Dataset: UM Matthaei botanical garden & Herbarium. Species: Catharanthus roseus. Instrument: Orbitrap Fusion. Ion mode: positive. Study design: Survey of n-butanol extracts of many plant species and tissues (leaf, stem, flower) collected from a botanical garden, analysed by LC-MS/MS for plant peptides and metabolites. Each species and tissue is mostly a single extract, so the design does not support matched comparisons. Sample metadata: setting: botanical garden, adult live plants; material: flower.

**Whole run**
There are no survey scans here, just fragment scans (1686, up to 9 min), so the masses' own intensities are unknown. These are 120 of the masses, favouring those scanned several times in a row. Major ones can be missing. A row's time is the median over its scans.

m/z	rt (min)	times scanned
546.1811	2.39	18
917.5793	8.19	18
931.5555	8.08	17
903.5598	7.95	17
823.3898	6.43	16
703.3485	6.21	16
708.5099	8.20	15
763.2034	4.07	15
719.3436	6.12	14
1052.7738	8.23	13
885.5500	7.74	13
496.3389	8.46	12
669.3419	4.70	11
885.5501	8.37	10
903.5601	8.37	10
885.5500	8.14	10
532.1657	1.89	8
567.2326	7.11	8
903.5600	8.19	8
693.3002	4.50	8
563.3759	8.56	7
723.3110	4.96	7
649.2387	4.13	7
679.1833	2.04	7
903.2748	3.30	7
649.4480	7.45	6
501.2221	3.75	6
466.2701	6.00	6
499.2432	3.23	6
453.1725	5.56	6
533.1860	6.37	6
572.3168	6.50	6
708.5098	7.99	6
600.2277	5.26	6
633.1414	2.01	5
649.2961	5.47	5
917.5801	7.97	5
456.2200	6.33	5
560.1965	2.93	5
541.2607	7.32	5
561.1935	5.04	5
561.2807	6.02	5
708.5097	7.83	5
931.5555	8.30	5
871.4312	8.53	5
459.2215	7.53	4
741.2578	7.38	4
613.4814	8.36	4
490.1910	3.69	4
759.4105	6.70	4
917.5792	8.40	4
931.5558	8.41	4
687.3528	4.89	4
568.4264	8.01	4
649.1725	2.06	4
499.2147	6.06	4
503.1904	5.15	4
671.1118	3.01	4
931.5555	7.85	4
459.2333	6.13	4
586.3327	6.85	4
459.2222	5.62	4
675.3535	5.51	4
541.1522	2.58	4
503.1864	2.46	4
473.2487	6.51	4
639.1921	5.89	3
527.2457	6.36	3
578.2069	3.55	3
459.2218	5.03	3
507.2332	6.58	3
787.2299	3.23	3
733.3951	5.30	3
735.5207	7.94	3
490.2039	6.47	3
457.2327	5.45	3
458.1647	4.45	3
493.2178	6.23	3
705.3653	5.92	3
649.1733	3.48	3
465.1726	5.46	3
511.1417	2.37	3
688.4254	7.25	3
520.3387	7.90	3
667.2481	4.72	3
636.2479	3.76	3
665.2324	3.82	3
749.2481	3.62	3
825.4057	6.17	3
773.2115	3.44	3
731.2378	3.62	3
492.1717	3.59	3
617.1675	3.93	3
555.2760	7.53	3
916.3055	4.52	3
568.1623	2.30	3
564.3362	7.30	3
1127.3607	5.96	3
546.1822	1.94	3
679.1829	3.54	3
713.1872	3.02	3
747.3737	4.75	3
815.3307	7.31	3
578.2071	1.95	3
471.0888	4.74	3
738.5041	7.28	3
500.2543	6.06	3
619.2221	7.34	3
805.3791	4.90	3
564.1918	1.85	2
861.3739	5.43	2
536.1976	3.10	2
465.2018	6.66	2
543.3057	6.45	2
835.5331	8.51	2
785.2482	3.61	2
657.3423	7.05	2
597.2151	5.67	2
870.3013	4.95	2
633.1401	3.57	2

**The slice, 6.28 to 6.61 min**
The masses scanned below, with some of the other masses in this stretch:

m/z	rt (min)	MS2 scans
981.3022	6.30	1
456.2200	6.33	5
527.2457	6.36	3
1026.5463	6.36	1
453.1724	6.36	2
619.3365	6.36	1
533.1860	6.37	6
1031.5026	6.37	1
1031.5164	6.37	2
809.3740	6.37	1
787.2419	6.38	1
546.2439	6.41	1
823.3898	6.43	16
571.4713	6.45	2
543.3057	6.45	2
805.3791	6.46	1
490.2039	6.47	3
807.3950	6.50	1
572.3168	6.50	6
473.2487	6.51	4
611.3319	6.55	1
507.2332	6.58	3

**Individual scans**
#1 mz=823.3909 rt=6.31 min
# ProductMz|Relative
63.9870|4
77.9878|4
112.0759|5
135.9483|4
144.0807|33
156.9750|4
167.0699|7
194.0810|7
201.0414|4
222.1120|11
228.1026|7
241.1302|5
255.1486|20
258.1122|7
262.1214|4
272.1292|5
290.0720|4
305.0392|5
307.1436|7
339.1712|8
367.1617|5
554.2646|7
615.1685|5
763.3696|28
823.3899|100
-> Tentatively CCC1=CN(C=O)CCc2c([nH]c3ccccc23)C(C(=O)OC)(c2cc3c(cc2OC)N(C)C2C(O)(C(=O)OC)C(OC(C)=O)C4(CC)C=CCN5CCC32C54)CC(=O)C1 or a related isomer (C46H54N4O10, [M+H]+). Confidence 0.52.
Peak assignments:
  m/z 823.3899 C46H55N4O10+ (precursor)
  m/z 763.3696 C44H51N4O8+ (loss of C2H4O2)
  m/z 554.2646 C33H36N3O5+
  m/z 367.1617 C16H23N4O6+
  m/z 339.1712 C20H23N2O3+
  m/z 307.1436 C19H19N2O2+
  m/z 272.1292 C16H18NO3+
  m/z 258.1122 C15H16NO3+
  m/z 255.1486 C16H19N2O+
  m/z 241.1302 C10H17N4O3+
  m/z 228.1026 C14H14NO2+
  m/z 222.1120 C12H16NO3+
  m/z 201.0414 C9H5N4O2+
  m/z 194.0810 C10H12NO3+
  m/z 167.0699 C9H11O3+
  m/z 144.0807 C10H10N+
  m/z 112.0759 C6H10NO+
Structure candidates for C46H54N4O10 [M+H]+, most likely first:
  CCC1=CN(C=O)CCc2c([nH]c3ccccc23)C(C(=O)OC)(c2cc3c(cc2OC)N(C)C2C(O)(C(=O)OC)C(OC(C)=O)C4(CC)C=CCN5CCC32C54)CC(=O)C1 20%
  CCC12OC1C1CN(CCc3c([nH]c4ccccc34)C(C(=O)OC)(c3cc4c(cc3OC)N(C)C3C(O)(C(=O)OC)C(OC(C)=O)C5(CC)C=CCN6CCC43C65)C1)C2=O 7%
  none of these 73%

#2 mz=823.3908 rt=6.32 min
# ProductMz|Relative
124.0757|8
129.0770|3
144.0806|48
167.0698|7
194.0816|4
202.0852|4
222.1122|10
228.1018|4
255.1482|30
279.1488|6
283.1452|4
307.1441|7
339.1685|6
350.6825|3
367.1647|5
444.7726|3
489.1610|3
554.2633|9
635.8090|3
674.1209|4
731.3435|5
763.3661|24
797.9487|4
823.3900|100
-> Tentatively CCC1=CN(C=O)CCc2c([nH]c3ccccc23)C(C(=O)OC)(c2cc3c(cc2OC)N(C)C2C(O)(C(=O)OC)C(OC(C)=O)C4(CC)C=CCN5CCC32C54)CC(=O)C1 or a related isomer (C46H54N4O10, [M+H]+). Confidence 0.52.
Peak assignments:
  m/z 823.3900 C46H55N4O10+ (precursor)
  m/z 763.3661 C44H51N4O8+ (loss of C2H4O2)
  m/z 731.3435 C43H47N4O7+ (loss of C3H8O3)
  m/z 554.2633 C33H36N3O5+
  m/z 489.1610 C22H25N4O9+
  m/z 367.1647 C21H23N2O4+
  m/z 339.1685 C20H23N2O3+
  m/z 307.1441 C19H19N2O2+
  m/z 283.1452 C17H19N2O2+
  m/z 279.1488 C18H19N2O+
  m/z 255.1482 C16H19N2O+
  m/z 228.1018 C14H14NO2+
  m/z 222.1122 C12H16NO3+
  m/z 194.0816 C10H12NO3+
  m/z 167.0698 C9H11O3+
  m/z 144.0806 C10H10N+
  m/z 129.0770 C4H9N4O+
  m/z 124.0757 C7H10NO+
Structure candidates for C46H54N4O10 [M+H]+, most likely first:
  CCC1=CN(C=O)CCc2c([nH]c3ccccc23)C(C(=O)OC)(c2cc3c(cc2OC)N(C)C2C(O)(C(=O)OC)C(OC(C)=O)C4(CC)C=CCN5CCC32C54)CC(=O)C1 20%
  CCC12OC1C1CN(CCc3c([nH]c4ccccc34)C(C(=O)OC)(c3cc4c(cc3OC)N(C)C3C(O)(C(=O)OC)C(OC(C)=O)C5(CC)C=CCN6CCC43C65)C1)C2=O 7%
  none of these 73%

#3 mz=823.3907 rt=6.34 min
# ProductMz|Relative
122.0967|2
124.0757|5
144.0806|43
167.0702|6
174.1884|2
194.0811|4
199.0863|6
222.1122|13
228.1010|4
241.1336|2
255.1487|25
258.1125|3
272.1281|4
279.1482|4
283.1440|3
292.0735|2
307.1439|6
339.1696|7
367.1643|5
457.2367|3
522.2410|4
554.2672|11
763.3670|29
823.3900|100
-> Tentatively CCC1=CN(C=O)CCc2c([nH]c3ccccc23)C(C(=O)OC)(c2cc3c(cc2OC)N(C)C2C(O)(C(=O)OC)C(OC(C)=O)C4(CC)C=CCN5CCC32C54)CC(=O)C1 or a related isomer (C46H54N4O10, [M+H]+). Confidence 0.52.
Peak assignments:
  m/z 823.3900 C46H55N4O10+ (precursor)
  m/z 763.3670 C44H51N4O8+ (loss of C2H4O2)
  m/z 367.1643 C21H23N2O4+
  m/z 339.1696 C20H23N2O3+
  m/z 307.1439 C19H19N2O2+
  m/z 283.1440 C17H19N2O2+
  m/z 279.1482 C18H19N2O+
  m/z 272.1281 C16H18NO3+
  m/z 258.1125 C15H16NO3+
  m/z 255.1487 C16H19N2O+
  m/z 241.1336 C15H17N2O+
  m/z 228.1010 C14H14NO2+
  m/z 222.1122 C12H16NO3+
  m/z 199.0863 C12H11N2O+
  m/z 194.0811 C10H12NO3+
  m/z 167.0702 C9H11O3+
  m/z 144.0806 C10H10N+
  m/z 124.0757 C7H10NO+
  m/z 122.0967 C8H12N+
Structure candidates for C46H54N4O10 [M+H]+, most likely first:
  CCC1=CN(C=O)CCc2c([nH]c3ccccc23)C(C(=O)OC)(c2cc3c(cc2OC)N(C)C2C(O)(C(=O)OC)C(OC(C)=O)C4(CC)C=CCN5CCC32C54)CC(=O)C1 21%
  CCC12OC1C1CN(CCc3c([nH]c4ccccc34)C(C(=O)OC)(c3cc4c(cc3OC)N(C)C3C(O)(C(=O)OC)C(OC(C)=O)C5(CC)C=CCN6CCC43C65)C1)C2=O 7%
  none of these 72%

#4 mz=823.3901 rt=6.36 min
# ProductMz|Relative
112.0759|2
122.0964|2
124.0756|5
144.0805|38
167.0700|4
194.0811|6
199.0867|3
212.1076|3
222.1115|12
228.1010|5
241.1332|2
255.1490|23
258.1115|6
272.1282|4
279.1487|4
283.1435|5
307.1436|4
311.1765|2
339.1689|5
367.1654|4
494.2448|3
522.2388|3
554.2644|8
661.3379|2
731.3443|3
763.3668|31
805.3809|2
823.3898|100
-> Tentatively CCC1=CN(C=O)CCc2c([nH]c3ccccc23)C(C(=O)OC)(c2cc3c(cc2OC)N(C)C2C(O)(C(=O)OC)C(OC(C)=O)C4(CC)C=CCN5CCC32C54)CC(=O)C1 or a related isomer (C46H54N4O10, [M+H]+). Confidence 0.52.
Peak assignments:
  m/z 823.3898 C46H55N4O10+ (precursor)
  m/z 805.3809 C46H53N4O9+ (loss of H2O)
  m/z 763.3668 C44H51N4O8+ (loss of C2H4O2)
  m/z 731.3443 C43H47N4O7+ (loss of C3H8O3)
  m/z 661.3379 C40H45N4O5+ (loss of C6H10O5)
  m/z 554.2644 C33H36N3O5+
  m/z 522.2388 C32H32N3O4+
  m/z 494.2448 C31H32N3O3+
  m/z 367.1654 C21H23N2O4+
  m/z 339.1689 C20H23N2O3+
  m/z 311.1765 C19H23N2O2+
  m/z 307.1436 C19H19N2O2+
  m/z 283.1435 C17H19N2O2+
  m/z 279.1487 C18H19N2O+
  m/z 272.1282 C16H18NO3+
  m/z 258.1115 C15H16NO3+
  m/z 255.1490 C16H19N2O+
  m/z 241.1332 C15H17N2O+
  m/z 228.1010 C14H14NO2+
  m/z 222.1115 C12H16NO3+
  m/z 212.1076 C14H14NO+
  m/z 199.0867 C12H11N2O+
  m/z 194.0811 C10H12NO3+
  m/z 167.0700 C9H11O3+
  m/z 144.0805 C10H10N+
  m/z 124.0756 C7H10NO+
  m/z 122.0964 C8H12N+
  m/z 112.0759 C6H10NO+
Structure candidates for C46H54N4O10 [M+H]+, most likely first:
  CCC1=CN(C=O)CCc2c([nH]c3ccccc23)C(C(=O)OC)(c2cc3c(cc2OC)N(C)C2C(O)(C(=O)OC)C(OC(C)=O)C4(CC)C=CCN5CCC32C54)CC(=O)C1 21%
  CCC12OC1C1CN(CCc3c([nH]c4ccccc34)C(C(=O)OC)(c3cc4c(cc3OC)N(C)C3C(O)(C(=O)OC)C(OC(C)=O)C5(CC)C=CCN6CCC43C65)C1)C2=O 7%
  none of these 72%

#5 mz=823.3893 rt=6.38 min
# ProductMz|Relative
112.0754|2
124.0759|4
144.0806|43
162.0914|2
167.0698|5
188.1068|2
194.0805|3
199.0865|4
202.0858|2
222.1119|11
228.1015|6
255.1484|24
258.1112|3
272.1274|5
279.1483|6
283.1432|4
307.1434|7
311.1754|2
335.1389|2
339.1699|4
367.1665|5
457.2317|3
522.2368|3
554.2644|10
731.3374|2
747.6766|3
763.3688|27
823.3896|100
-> Tentatively CCC1=CN(C=O)CCc2c([nH]c3ccccc23)C(C(=O)OC)(c2cc3c(cc2OC)N(C)C2C(O)(C(=O)OC)C(OC(C)=O)C4(CC)C=CCN5CCC32C54)CC(=O)C1 or a related isomer (C46H54N4O10, [M+H]+). Confidence 0.52.
Peak assignments:
  m/z 823.3896 C46H55N4O10+ (precursor)
  m/z 763.3688 C44H51N4O8+ (loss of C2H4O2)
  m/z 554.2644 C33H36N3O5+
  m/z 522.2368 C32H32N3O4+
  m/z 457.2317 C25H33N2O6+
  m/z 367.1665 C21H23N2O4+
  m/z 339.1699 C20H23N2O3+
  m/z 335.1389 C20H19N2O3+
  m/z 311.1754 C19H23N2O2+
  m/z 307.1434 C19H19N2O2+
  m/z 283.1432 C17H19N2O2+
  m/z 279.1483 C18H19N2O+
  m/z 272.1274 C16H18NO3+
  m/z 255.1484 C16H19N2O+
  m/z 228.1015 C14H14NO2+
  m/z 222.1119 C12H16NO3+
  m/z 202.0858 C12H12NO2+
  m/z 199.0865 C12H11N2O+
  m/z 194.0805 C10H12NO3+
  m/z 188.1068 C12H14NO+
  m/z 167.0698 C9H11O3+
  m/z 162.0914 C10H12NO+
  m/z 144.0806 C10H10N+
  m/z 124.0759 C7H10NO+
  m/z 112.0754 C6H10NO+
Structure candidates for C46H54N4O10 [M+H]+, most likely first:
  CCC1=CN(C=O)CCc2c([nH]c3ccccc23)C(C(=O)OC)(c2cc3c(cc2OC)N(C)C2C(O)(C(=O)OC)C(OC(C)=O)C4(CC)C=CCN5CCC32C54)CC(=O)C1 21%
  CCC12OC1C1CN(CCc3c([nH]c4ccccc34)C(C(=O)OC)(c3cc4c(cc3OC)N(C)C3C(O)(C(=O)OC)C(OC(C)=O)C5(CC)C=CCN6CCC43C65)C1)C2=O 7%
  none of these 72%

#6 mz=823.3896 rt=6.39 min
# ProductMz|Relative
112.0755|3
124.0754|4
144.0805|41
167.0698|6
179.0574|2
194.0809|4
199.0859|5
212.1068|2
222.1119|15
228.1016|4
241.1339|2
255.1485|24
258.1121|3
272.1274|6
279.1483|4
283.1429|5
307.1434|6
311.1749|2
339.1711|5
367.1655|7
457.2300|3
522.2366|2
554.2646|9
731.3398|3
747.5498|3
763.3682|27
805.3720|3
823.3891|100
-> Tentatively CCC1=CN(C=O)CCc2c([nH]c3ccccc23)C(C(=O)OC)(c2cc3c(cc2OC)N(C)C2C(O)(C(=O)OC)C(OC(C)=O)C4(CC)C=CCN5CCC32C54)CC(=O)C1 or a related isomer (C46H54N4O10, [M+H]+). Confidence 0.52.
Peak assignments:
  m/z 823.3891 C46H55N4O10+ (precursor)
  m/z 763.3682 C44H51N4O8+ (loss of C2H4O2)
  m/z 554.2646 C33H36N3O5+
  m/z 522.2366 C32H32N3O4+
  m/z 457.2300 C20H33N4O8+
  m/z 367.1655 C21H23N2O4+
  m/z 339.1711 C20H23N2O3+
  m/z 311.1749 C19H23N2O2+
  m/z 307.1434 C19H19N2O2+
  m/z 283.1429 C17H19N2O2+
  m/z 279.1483 C18H19N2O+
  m/z 272.1274 C16H18NO3+
  m/z 258.1121 C15H16NO3+
  m/z 255.1485 C16H19N2O+
  m/z 241.1339 C15H17N2O+
  m/z 228.1016 C14H14NO2+
  m/z 222.1119 C12H16NO3+
  m/z 212.1068 C14H14NO+
  m/z 199.0859 C12H11N2O+
  m/z 194.0809 C10H12NO3+
  m/z 167.0698 C9H11O3+
  m/z 144.0805 C10H10N+
  m/z 124.0754 C7H10NO+
  m/z 112.0755 C6H10NO+
Structure candidates for C46H54N4O10 [M+H]+, most likely first:
  CCC1=CN(C=O)CCc2c([nH]c3ccccc23)C(C(=O)OC)(c2cc3c(cc2OC)N(C)C2C(O)(C(=O)OC)C(OC(C)=O)C4(CC)C=CCN5CCC32C54)CC(=O)C1 21%
  CCC12OC1C1CN(CCc3c([nH]c4ccccc34)C(C(=O)OC)(c3cc4c(cc3OC)N(C)C3C(O)(C(=O)OC)C(OC(C)=O)C5(CC)C=CCN6CCC43C65)C1)C2=O 7%
  none of these 72%

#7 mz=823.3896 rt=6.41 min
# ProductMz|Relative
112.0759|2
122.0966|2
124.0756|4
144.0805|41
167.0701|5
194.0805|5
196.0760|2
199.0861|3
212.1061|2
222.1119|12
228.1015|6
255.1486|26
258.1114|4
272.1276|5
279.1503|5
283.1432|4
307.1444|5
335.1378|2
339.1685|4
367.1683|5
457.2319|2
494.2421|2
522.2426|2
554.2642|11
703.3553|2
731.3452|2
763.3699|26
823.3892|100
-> Tentatively CCC1=CN(C=O)CCc2c([nH]c3ccccc23)C(C(=O)OC)(c2cc3c(cc2OC)N(C)C2C(O)(C(=O)OC)C(OC(C)=O)C4(CC)C=CCN5CCC32C54)CC(=O)C1 or a related isomer (C46H54N4O10, [M+H]+). Confidence 0.52.
Peak assignments:
  m/z 823.3892 C46H55N4O10+ (precursor)
  m/z 763.3699 C44H51N4O8+ (loss of C2H4O2)
  m/z 731.3452 C43H47N4O7+ (loss of C3H8O3)
  m/z 703.3553 C40H51N2O9+ (loss of C6H4N2O)
  m/z 554.2642 C33H36N3O5+
  m/z 494.2421 C31H32N3O3+
  m/z 457.2319 C25H33N2O6+
  m/z 367.1683 C26H23O2+
  m/z 339.1685 C20H23N2O3+
  m/z 335.1378 C20H19N2O3+
  m/z 307.1444 C19H19N2O2+
  m/z 283.1432 C17H19N2O2+
  m/z 279.1503 C18H19N2O+
  m/z 272.1276 C16H18NO3+
  m/z 258.1114 C15H16NO3+
  m/z 255.1486 C16H19N2O+
  m/z 228.1015 C14H14NO2+
  m/z 222.1119 C12H16NO3+
  m/z 212.1061 C14H14NO+
  m/z 199.0861 C12H11N2O+
  m/z 196.0760 C13H10NO+
  m/z 194.0805 C10H12NO3+
  m/z 167.0701 C9H11O3+
  m/z 144.0805 C10H10N+
  m/z 124.0756 C7H10NO+
  m/z 122.0966 C8H12N+
  m/z 112.0759 C6H10NO+
Structure candidates for C46H54N4O10 [M+H]+, most likely first:
  CCC1=CN(C=O)CCc2c([nH]c3ccccc23)C(C(=O)OC)(c2cc3c(cc2OC)N(C)C2C(O)(C(=O)OC)C(OC(C)=O)C4(CC)C=CCN5CCC32C54)CC(=O)C1 21%
  CCC12OC1C1CN(CCc3c([nH]c4ccccc34)C(C(=O)OC)(c3cc4c(cc3OC)N(C)C3C(O)(C(=O)OC)C(OC(C)=O)C5(CC)C=CCN6CCC43C65)C1)C2=O 7%
  none of these 72%

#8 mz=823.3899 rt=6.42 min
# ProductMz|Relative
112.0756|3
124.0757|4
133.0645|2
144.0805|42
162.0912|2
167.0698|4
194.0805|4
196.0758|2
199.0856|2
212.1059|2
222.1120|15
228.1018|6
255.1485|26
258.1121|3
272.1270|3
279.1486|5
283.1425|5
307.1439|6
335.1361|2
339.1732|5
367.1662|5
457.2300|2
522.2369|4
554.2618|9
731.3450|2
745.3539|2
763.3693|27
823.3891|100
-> Tentatively CCC1=CN(C=O)CCc2c([nH]c3ccccc23)C(C(=O)OC)(c2cc3c(cc2OC)N(C)C2C(O)(C(=O)OC)C(OC(C)=O)C4(CC)C=CCN5CCC32C54)CC(=O)C1 or a related isomer (C46H54N4O10, [M+H]+). Confidence 0.52.
Peak assignments:
  m/z 823.3891 C46H55N4O10+ (precursor)
  m/z 763.3693 C44H51N4O8+ (loss of C2H4O2)
  m/z 731.3450 C43H47N4O7+ (loss of C3H8O3)
  m/z 522.2369 C32H32N3O4+
  m/z 457.2300 C20H33N4O8+
  m/z 367.1662 C21H23N2O4+
  m/z 339.1732 C25H23O+
  m/z 307.1439 C19H19N2O2+
  m/z 283.1425 C17H19N2O2+
  m/z 279.1486 C18H19N2O+
  m/z 272.1270 C16H18NO3+
  m/z 258.1121 C15H16NO3+
  m/z 255.1485 C16H19N2O+
  m/z 228.1018 C14H14NO2+
  m/z 222.1120 C12H16NO3+
  m/z 199.0856 C12H11N2O+
  m/z 196.0758 C13H10NO+
  m/z 194.0805 C10H12NO3+
  m/z 167.0698 C9H11O3+
  m/z 162.0912 C10H12NO+
  m/z 144.0805 C10H10N+
  m/z 133.0645 C9H9O+
  m/z 124.0757 C7H10NO+
  m/z 112.0756 C6H10NO+
Structure candidates for C46H54N4O10 [M+H]+, most likely first:
  CCC1=CN(C=O)CCc2c([nH]c3ccccc23)C(C(=O)OC)(c2cc3c(cc2OC)N(C)C2C(O)(C(=O)OC)C(OC(C)=O)C4(CC)C=CCN5CCC32C54)CC(=O)C1 21%
  CCC12OC1C1CN(CCc3c([nH]c4ccccc34)C(C(=O)OC)(c3cc4c(cc3OC)N(C)C3C(O)(C(=O)OC)C(OC(C)=O)C5(CC)C=CCN6CCC43C65)C1)C2=O 7%
  none of these 72%

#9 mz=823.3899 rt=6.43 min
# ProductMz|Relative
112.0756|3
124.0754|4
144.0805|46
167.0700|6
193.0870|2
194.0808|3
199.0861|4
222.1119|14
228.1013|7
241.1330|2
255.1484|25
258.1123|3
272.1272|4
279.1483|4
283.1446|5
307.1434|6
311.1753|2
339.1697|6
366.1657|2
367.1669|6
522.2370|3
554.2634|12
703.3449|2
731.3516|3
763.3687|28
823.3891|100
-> Tentatively CCC1=CN(C=O)CCc2c([nH]c3ccccc23)C(C(=O)OC)(c2cc3c(cc2OC)N(C)C2C(O)(C(=O)OC)C(OC(C)=O)C4(CC)C=CCN5CCC32C54)CC(=O)C1 or a related isomer (C46H54N4O10, [M+H]+). Confidence 0.52.
Peak assignments:
  m/z 823.3891 C46H55N4O10+ (precursor)
  m/z 763.3687 C44H51N4O8+ (loss of C2H4O2)
  m/z 731.3516 C41H51N2O10+ (loss of C5H4N2)
  m/z 554.2634 C33H36N3O5+
  m/z 522.2370 C32H32N3O4+
  m/z 366.1657 C17H24N3O6+
  m/z 339.1697 C20H23N2O3+
  m/z 311.1753 C19H23N2O2+
  m/z 307.1434 C19H19N2O2+
  m/z 283.1446 C17H19N2O2+
  m/z 279.1483 C18H19N2O+
  m/z 272.1272 C16H18NO3+
  m/z 258.1123 C15H16NO3+
  m/z 255.1484 C16H19N2O+
  m/z 241.1330 C15H17N2O+
  m/z 228.1013 C14H14NO2+
  m/z 222.1119 C12H16NO3+
  m/z 199.0861 C12H11N2O+
  m/z 194.0808 C10H12NO3+
  m/z 167.0700 C9H11O3+
  m/z 144.0805 C10H10N+
  m/z 124.0754 C7H10NO+
  m/z 112.0756 C6H10NO+
Structure candidates for C46H54N4O10 [M+H]+, most likely first:
  CCC1=CN(C=O)CCc2c([nH]c3ccccc23)C(C(=O)OC)(c2cc3c(cc2OC)N(C)C2C(O)(C(=O)OC)C(OC(C)=O)C4(CC)C=CCN5CCC32C54)CC(=O)C1 21%
  CCC12OC1C1CN(CCc3c([nH]c4ccccc34)C(C(=O)OC)(c3cc4c(cc3OC)N(C)C3C(O)(C(=O)OC)C(OC(C)=O)C5(CC)C=CCN6CCC43C65)C1)C2=O 7%
  none of these 72%

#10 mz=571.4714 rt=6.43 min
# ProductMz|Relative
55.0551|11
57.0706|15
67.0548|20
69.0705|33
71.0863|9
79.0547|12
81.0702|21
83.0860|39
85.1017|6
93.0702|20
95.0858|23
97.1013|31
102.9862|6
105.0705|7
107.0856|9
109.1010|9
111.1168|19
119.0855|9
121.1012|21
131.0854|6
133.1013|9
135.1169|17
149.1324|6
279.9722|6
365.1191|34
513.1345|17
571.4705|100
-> Ion formula probably C37H63O4+.
Peak assignments:
  m/z 571.4705 C37H63O4+ (precursor)
  m/z 149.1324 C11H17+
  m/z 135.1169 C10H15+
  m/z 133.1013 C10H13+
  m/z 131.0854 C10H11+
  m/z 121.1012 C9H13+
  m/z 119.0855 C9H11+
  m/z 111.1168 C8H15+
  m/z 109.1010 C8H13+
  m/z 107.0856 C8H11+
  m/z 105.0705 C8H9+
  m/z 97.1013 C7H13+
  m/z 95.0858 C7H11+
  m/z 93.0702 C7H9+
  m/z 85.1017 C6H13+
  m/z 83.0860 C6H11+
  m/z 81.0702 C6H9+
  m/z 79.0547 C6H7+
  m/z 71.0863 C5H11+
  m/z 69.0705 C5H9+
  m/z 67.0548 C5H7+
  m/z 57.0706 C4H9+
  m/z 55.0551 C4H7+

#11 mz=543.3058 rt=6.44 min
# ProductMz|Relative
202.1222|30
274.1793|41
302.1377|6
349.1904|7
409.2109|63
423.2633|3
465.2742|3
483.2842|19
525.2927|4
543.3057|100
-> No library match. Formula candidates: C30H43N2O7+, score 0.63. Assuming C30H43N2O7+: assigned ions: 483.2842 C28H39N2O5+, 465.2742 C28H37N2O4+, 423.2633 C26H35N2O3+, 409.2109 C24H29N2O4+, 349.1904 C22H25N2O2+, 302.1377 C17H20NO4+, 274.1793 C17H24NO2+, 202.1222 C13H16NO+. Losses from the precursor: C2H4O2 to 483.2842.

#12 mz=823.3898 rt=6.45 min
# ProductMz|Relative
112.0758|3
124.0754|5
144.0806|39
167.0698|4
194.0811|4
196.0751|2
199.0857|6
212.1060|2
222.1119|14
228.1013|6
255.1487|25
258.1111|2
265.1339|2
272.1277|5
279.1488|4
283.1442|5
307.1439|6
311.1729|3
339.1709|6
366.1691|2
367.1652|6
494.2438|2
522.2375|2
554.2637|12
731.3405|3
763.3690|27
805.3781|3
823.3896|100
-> Tentatively CCC1=CN(C=O)CCc2c([nH]c3ccccc23)C(C(=O)OC)(c2cc3c(cc2OC)N(C)C2C(O)(C(=O)OC)C(OC(C)=O)C4(CC)C=CCN5CCC32C54)CC(=O)C1 or a related isomer (C46H54N4O10, [M+H]+). Confidence 0.52.
Peak assignments:
  m/z 823.3896 C46H55N4O10+ (precursor)
  m/z 805.3781 C46H53N4O9+ (loss of H2O)
  m/z 763.3690 C44H51N4O8+ (loss of C2H4O2)
  m/z 554.2637 C33H36N3O5+
  m/z 522.2375 C32H32N3O4+
  m/z 494.2438 C31H32N3O3+
  m/z 367.1652 C21H23N2O4+
  m/z 366.1691 C22H24NO4+
  m/z 339.1709 C20H23N2O3+
  m/z 307.1439 C19H19N2O2+
  m/z 283.1442 C17H19N2O2+
  m/z 279.1488 C18H19N2O+
  m/z 272.1277 C16H18NO3+
  m/z 265.1339 C17H17N2O+
  m/z 255.1487 C16H19N2O+
  m/z 228.1013 C14H14NO2+
  m/z 222.1119 C12H16NO3+
  m/z 212.1060 C14H14NO+
  m/z 199.0857 C12H11N2O+
  m/z 196.0751 C13H10NO+
  m/z 194.0811 C10H12NO3+
  m/z 167.0698 C9H11O3+
  m/z 144.0806 C10H10N+
  m/z 124.0754 C7H10NO+
  m/z 112.0758 C6H10NO+
Structure candidates for C46H54N4O10 [M+H]+, most likely first:
  CCC1=CN(C=O)CCc2c([nH]c3ccccc23)C(C(=O)OC)(c2cc3c(cc2OC)N(C)C2C(O)(C(=O)OC)C(OC(C)=O)C4(CC)C=CCN5CCC32C54)CC(=O)C1 21%
  CCC12OC1C1CN(CCc3c([nH]c4ccccc34)C(C(=O)OC)(c3cc4c(cc3OC)N(C)C3C(O)(C(=O)OC)C(OC(C)=O)C5(CC)C=CCN6CCC43C65)C1)C2=O 7%
  none of these 72%

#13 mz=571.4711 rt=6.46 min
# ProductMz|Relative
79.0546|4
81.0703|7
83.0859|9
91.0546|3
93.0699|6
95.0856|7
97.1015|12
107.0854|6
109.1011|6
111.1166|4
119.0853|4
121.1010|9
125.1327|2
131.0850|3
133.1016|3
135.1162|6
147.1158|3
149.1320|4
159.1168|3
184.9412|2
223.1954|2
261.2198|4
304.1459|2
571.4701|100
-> Ion formula probably C37H63O4+.
Peak assignments:
  m/z 571.4701 C37H63O4+ (precursor)
  m/z 261.2198 C18H29O+
  m/z 159.1168 C12H15+
  m/z 149.1320 C11H17+
  m/z 147.1158 C11H15+
  m/z 135.1162 C10H15+
  m/z 133.1016 C10H13+
  m/z 131.0850 C10H11+
  m/z 125.1327 C9H17+
  m/z 121.1010 C9H13+
  m/z 119.0853 C9H11+
  m/z 111.1166 C8H15+
  m/z 109.1011 C8H13+
  m/z 107.0854 C8H11+
  m/z 97.1015 C7H13+
  m/z 95.0856 C7H11+
  m/z 93.0699 C7H9+
  m/z 91.0546 C7H7+
  m/z 83.0859 C6H11+
  m/z 81.0703 C6H9+
  m/z 79.0546 C6H7+

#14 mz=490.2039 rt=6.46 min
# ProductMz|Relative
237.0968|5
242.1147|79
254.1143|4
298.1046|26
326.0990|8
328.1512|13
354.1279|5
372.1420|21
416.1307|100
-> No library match. Formula candidates: C23H33NNaO9+, score 0.24. Losses from the precursor: C6H10O5 to 328.1512.

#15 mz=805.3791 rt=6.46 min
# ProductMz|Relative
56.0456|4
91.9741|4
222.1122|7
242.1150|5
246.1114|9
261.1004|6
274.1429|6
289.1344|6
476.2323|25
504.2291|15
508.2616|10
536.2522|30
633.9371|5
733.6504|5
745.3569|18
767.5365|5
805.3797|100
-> Likely formula C46H52N4O9 ([M+H]+, ion C46H53N4O9+). Confidence 0.72.
Peak assignments:
  m/z 805.3797 C46H53N4O9+ (precursor)
  m/z 745.3569 C44H49N4O7+ (loss of C2H4O2)
  m/z 536.2522 C33H34N3O4+
  m/z 504.2291 C32H30N3O3+
  m/z 476.2323 C31H30N3O2+
  m/z 274.1429 C16H20NO3+
  m/z 261.1004 C14H15NO4+•
  m/z 246.1114 C14H16NO3+
  m/z 222.1122 C12H16NO3+

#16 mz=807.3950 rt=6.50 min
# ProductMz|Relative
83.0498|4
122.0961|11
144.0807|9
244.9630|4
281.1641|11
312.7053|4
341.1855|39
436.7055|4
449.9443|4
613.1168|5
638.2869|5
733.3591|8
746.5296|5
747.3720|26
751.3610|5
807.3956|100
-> Tentatively CCC1=CC2CN(CCc3c([nH]c4ccccc34)C(C(=O)OC)(c3cc4c(cc3OC)N(C=O)C3C(O)(C(=O)OC)C(OC(C)=O)C5(CC)C=CCN6CCC43C65)C2)C1 or a related isomer (C46H54N4O9, [M+H]+). Confidence 0.50.
Peak assignments:
  m/z 807.3956 C46H55N4O9+ (precursor)
  m/z 751.3610 C44H51N2O9+ (loss of C2H4N2)
  m/z 747.3720 C44H51N4O7+ (loss of C2H4O2)
  m/z 733.3591 C43H49N4O7+ (loss of C3H6O2)
  m/z 638.2869 C37H40N3O7+ (loss of C9H15NO2)
  m/z 341.1855 C20H25N2O3+
  m/z 281.1641 C18H21N2O+
  m/z 144.0807 C10H10N+
  m/z 122.0961 C8H12N+
  m/z 83.0498 C5H7O+
Structure candidates for C46H54N4O9 [M+H]+, most likely first:
  CCC1=CC2CN(CCc3c([nH]c4ccccc34)C(C(=O)OC)(c3cc4c(cc3OC)N(C=O)C3C(O)(C(=O)OC)C(OC(C)=O)C5(CC)C=CCN6CCC43C65)C2)C1 34%
  C#CC1(O)CC2CN(CCc3c([nH]c4ccccc34)C(C(=O)OC)(c3cc4c(cc3OC)N(C)C3C(O)(C(=O)OC)C(OC(C)=O)C5(CC)C=CCN6CCC43C65)C2)C1 10%
  CCC12CN3CCc4c5n(c6ccccc46)C(C(=O)OC)(c4cc6c(cc4OC)N(C)C4C(O)(C(=O)OC)C(OC(C)=O)C7(CC)C=CCN8CCC64C87)CC(C53)C1O2 5%
  CCC12CN3CCC45C(=Nc6ccccc64)C(C(=O)OC)(c4cc6c(cc4OC)N(C)C4C(O)(C(=O)OC)C(C(=O)OC)C7(CC)C=CCN8CCC64C87)CC(C1O2)C35 3%
  none of these 48%

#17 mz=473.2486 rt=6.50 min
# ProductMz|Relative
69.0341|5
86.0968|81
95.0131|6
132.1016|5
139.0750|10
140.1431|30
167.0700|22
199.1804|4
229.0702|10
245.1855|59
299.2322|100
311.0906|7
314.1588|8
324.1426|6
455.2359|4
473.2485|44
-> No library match. Formula candidates: C22H37N2O9+, score 0.89. If right, neutral C22H36N2O9, [M+H]+. Assuming C22H37N2O9+: assigned product ions: 324.1426 C16H22NO6+, 314.1588 C15H24NO6+, 299.2322 C16H31N2O3+, 245.1855 C12H25N2O3+, 229.0702 C10H13O6+, 199.1804 C11H23N2O+, 167.0700 C9H11O3+, 140.1431 C9H18N+, 139.0750 C8H11O2+, 132.1016 C6H14NO2+, 95.0131 C5H3O2+, 86.0968 C5H12N+, 69.0341 C4H5O+.

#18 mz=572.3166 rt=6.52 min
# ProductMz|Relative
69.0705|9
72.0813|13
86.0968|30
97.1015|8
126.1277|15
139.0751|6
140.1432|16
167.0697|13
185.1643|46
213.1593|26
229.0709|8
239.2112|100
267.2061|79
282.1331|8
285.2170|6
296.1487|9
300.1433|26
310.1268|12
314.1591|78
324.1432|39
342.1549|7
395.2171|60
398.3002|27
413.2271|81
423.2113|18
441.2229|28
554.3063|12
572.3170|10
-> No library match. Formula candidates: C27H46N3O10+, score 0.28. Losses from the precursor: H2O to 554.3063. By mass alone: 140.1432 C9H18N+, 126.1277 C8H16N+, 97.1015 C7H13+, 86.0968 C5H12N+, 72.0813 C4H10N+, 69.0705 C5H9+.

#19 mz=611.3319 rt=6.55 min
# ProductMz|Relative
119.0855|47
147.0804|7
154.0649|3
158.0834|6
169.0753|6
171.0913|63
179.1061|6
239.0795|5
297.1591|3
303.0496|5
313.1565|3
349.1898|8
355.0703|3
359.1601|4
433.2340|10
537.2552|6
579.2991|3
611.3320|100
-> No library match. No confident formula. By mass alone: 171.0913 C11H11N2+, 119.0855 C9H11+.

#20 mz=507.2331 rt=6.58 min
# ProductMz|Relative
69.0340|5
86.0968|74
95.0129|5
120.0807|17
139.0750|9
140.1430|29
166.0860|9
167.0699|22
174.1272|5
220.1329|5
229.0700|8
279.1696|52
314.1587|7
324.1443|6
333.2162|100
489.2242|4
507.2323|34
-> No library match. Formula candidates: C25H35N2O9+, score 0.52. If right, neutral C25H34N2O9, [M+H]+. Assuming C25H35N2O9+: fragment formulas: 489.2242 C25H33N2O8+, 333.2162 C19H29N2O3+, 324.1443 C16H22NO6+, 314.1587 C15H24NO6+, 279.1696 C15H23N2O3+, 229.0700 C10H13O6+, 220.1329 C13H18NO2+, 174.1272 C12H16N+, 167.0699 C9H11O3+, 166.0860 C9H12NO2+, 140.1430 C9H18N+, 139.0750 C8H11O2+, 120.0807 C8H10N+, 95.0129 C5H3O2+, 86.0968 C5H12N+, 69.0340 C4H5O+.

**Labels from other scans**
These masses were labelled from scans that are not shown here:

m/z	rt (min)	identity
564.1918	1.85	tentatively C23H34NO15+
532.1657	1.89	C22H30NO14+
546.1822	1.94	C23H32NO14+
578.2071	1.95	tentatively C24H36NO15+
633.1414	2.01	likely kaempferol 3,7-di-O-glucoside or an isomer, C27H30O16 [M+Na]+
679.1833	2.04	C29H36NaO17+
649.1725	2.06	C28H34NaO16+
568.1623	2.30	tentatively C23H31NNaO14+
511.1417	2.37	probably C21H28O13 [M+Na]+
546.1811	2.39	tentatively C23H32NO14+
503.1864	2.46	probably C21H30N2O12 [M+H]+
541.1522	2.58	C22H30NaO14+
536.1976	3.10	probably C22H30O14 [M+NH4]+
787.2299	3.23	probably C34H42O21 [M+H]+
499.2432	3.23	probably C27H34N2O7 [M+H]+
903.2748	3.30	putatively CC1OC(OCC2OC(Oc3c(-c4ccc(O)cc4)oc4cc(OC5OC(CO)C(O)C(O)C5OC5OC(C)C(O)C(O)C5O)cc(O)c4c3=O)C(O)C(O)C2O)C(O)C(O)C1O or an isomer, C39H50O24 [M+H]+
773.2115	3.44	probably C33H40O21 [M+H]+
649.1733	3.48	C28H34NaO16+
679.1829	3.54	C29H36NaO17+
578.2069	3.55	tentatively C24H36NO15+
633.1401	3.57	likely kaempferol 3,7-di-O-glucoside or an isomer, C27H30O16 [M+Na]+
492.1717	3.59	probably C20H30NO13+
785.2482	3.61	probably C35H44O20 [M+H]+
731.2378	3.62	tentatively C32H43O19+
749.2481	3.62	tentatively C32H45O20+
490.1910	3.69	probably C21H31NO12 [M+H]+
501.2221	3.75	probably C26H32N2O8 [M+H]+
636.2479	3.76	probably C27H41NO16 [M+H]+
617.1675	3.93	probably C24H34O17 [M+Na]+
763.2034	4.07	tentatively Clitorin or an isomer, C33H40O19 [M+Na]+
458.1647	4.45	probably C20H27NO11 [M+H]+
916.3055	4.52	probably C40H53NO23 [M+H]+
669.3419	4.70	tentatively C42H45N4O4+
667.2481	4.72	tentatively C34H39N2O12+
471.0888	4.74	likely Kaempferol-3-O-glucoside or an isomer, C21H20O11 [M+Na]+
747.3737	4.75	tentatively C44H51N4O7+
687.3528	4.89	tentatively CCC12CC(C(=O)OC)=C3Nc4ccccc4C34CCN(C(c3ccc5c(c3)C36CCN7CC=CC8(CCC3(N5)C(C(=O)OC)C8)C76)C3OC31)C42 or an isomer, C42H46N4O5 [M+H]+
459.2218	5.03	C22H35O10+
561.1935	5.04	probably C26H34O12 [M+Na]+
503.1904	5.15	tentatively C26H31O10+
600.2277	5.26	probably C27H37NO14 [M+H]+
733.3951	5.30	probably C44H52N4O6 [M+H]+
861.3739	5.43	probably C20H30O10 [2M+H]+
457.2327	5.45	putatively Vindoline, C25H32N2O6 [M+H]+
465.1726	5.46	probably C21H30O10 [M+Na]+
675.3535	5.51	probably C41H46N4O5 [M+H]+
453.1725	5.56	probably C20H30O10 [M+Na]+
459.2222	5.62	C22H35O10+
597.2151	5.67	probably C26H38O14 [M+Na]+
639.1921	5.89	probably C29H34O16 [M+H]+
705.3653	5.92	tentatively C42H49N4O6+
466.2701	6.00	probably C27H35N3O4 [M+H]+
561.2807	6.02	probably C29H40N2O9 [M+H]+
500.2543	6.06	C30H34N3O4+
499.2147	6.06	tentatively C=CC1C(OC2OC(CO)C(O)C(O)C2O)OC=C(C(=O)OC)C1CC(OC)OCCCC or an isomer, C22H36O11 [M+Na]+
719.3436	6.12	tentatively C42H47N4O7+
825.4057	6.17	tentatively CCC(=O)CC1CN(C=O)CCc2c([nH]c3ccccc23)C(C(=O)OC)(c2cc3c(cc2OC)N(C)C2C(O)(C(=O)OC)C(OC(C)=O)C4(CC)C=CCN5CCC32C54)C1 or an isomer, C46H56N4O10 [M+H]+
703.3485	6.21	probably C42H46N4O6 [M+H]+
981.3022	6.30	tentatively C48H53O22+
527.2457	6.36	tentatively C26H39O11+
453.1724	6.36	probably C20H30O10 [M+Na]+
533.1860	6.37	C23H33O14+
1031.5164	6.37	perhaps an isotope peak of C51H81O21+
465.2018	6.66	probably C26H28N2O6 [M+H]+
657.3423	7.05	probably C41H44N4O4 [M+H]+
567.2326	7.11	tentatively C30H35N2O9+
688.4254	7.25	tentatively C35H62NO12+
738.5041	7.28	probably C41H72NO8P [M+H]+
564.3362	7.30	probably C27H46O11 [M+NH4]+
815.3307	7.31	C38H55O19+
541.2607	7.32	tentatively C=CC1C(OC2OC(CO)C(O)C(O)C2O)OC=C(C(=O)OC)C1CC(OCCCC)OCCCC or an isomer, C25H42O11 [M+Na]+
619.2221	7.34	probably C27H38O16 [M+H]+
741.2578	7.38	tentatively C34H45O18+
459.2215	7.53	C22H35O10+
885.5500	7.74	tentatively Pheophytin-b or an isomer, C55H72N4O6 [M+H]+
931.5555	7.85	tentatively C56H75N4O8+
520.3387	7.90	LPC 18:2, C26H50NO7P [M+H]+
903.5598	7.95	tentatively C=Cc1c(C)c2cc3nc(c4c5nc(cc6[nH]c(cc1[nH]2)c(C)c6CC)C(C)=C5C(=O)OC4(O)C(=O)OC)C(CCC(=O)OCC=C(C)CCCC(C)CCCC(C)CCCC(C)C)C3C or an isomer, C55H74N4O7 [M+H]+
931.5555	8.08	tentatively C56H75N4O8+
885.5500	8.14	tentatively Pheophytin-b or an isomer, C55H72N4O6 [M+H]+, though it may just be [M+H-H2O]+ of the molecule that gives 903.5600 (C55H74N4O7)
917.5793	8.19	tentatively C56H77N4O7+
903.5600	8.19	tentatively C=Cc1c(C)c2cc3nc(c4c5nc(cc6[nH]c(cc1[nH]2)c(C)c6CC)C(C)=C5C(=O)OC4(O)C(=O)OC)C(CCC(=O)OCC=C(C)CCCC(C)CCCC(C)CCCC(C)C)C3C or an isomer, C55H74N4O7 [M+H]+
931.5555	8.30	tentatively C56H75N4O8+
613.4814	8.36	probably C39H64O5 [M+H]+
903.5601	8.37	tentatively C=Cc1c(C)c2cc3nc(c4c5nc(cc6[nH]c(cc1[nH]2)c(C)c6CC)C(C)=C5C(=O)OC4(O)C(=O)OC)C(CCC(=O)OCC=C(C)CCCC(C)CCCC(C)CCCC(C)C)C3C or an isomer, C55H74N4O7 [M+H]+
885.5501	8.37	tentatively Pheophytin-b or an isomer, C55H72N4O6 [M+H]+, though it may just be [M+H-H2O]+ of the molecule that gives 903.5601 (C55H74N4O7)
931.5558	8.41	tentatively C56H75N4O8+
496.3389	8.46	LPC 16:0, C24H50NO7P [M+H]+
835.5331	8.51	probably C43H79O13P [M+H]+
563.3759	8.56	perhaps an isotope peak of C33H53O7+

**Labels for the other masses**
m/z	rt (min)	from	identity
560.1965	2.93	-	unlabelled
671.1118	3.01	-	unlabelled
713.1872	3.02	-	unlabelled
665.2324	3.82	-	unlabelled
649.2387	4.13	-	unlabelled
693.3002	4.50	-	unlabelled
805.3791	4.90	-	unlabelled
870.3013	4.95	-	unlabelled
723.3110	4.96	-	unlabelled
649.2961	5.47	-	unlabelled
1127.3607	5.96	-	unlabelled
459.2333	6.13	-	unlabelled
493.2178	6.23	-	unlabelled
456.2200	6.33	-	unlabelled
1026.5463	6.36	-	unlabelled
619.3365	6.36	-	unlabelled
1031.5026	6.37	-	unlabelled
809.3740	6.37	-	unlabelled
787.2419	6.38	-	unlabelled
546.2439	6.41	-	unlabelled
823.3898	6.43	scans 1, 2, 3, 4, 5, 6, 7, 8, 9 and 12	tentatively CCC1=CN(C=O)CCc2c([nH]c3ccccc23)C(C(=O)OC)(c2cc3c(cc2OC)N(C)C2C(O)(C(=O)OC)C(OC(C)=O)C4(CC)C=CCN5CCC32C54)CC(=O)C1 or an isomer, C46H54N4O10 [M+H]+
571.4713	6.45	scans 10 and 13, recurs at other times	tentatively C37H63O4+ (perhaps background, or a peak's tail)
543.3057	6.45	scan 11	unlabelled
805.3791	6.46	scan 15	probably C46H52N4O9 [M+H]+
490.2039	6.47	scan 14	unlabelled
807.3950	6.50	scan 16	tentatively CCC1=CC2CN(CCc3c([nH]c4ccccc34)C(C(=O)OC)(c3cc4c(cc3OC)N(C=O)C3C(O)(C(=O)OC)C(OC(C)=O)C5(CC)C=CCN6CCC43C65)C2)C1 or an isomer, C46H54N4O9 [M+H]+
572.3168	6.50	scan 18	unlabelled
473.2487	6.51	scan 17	unlabelled
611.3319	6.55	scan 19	unlabelled
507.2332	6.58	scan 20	unlabelled
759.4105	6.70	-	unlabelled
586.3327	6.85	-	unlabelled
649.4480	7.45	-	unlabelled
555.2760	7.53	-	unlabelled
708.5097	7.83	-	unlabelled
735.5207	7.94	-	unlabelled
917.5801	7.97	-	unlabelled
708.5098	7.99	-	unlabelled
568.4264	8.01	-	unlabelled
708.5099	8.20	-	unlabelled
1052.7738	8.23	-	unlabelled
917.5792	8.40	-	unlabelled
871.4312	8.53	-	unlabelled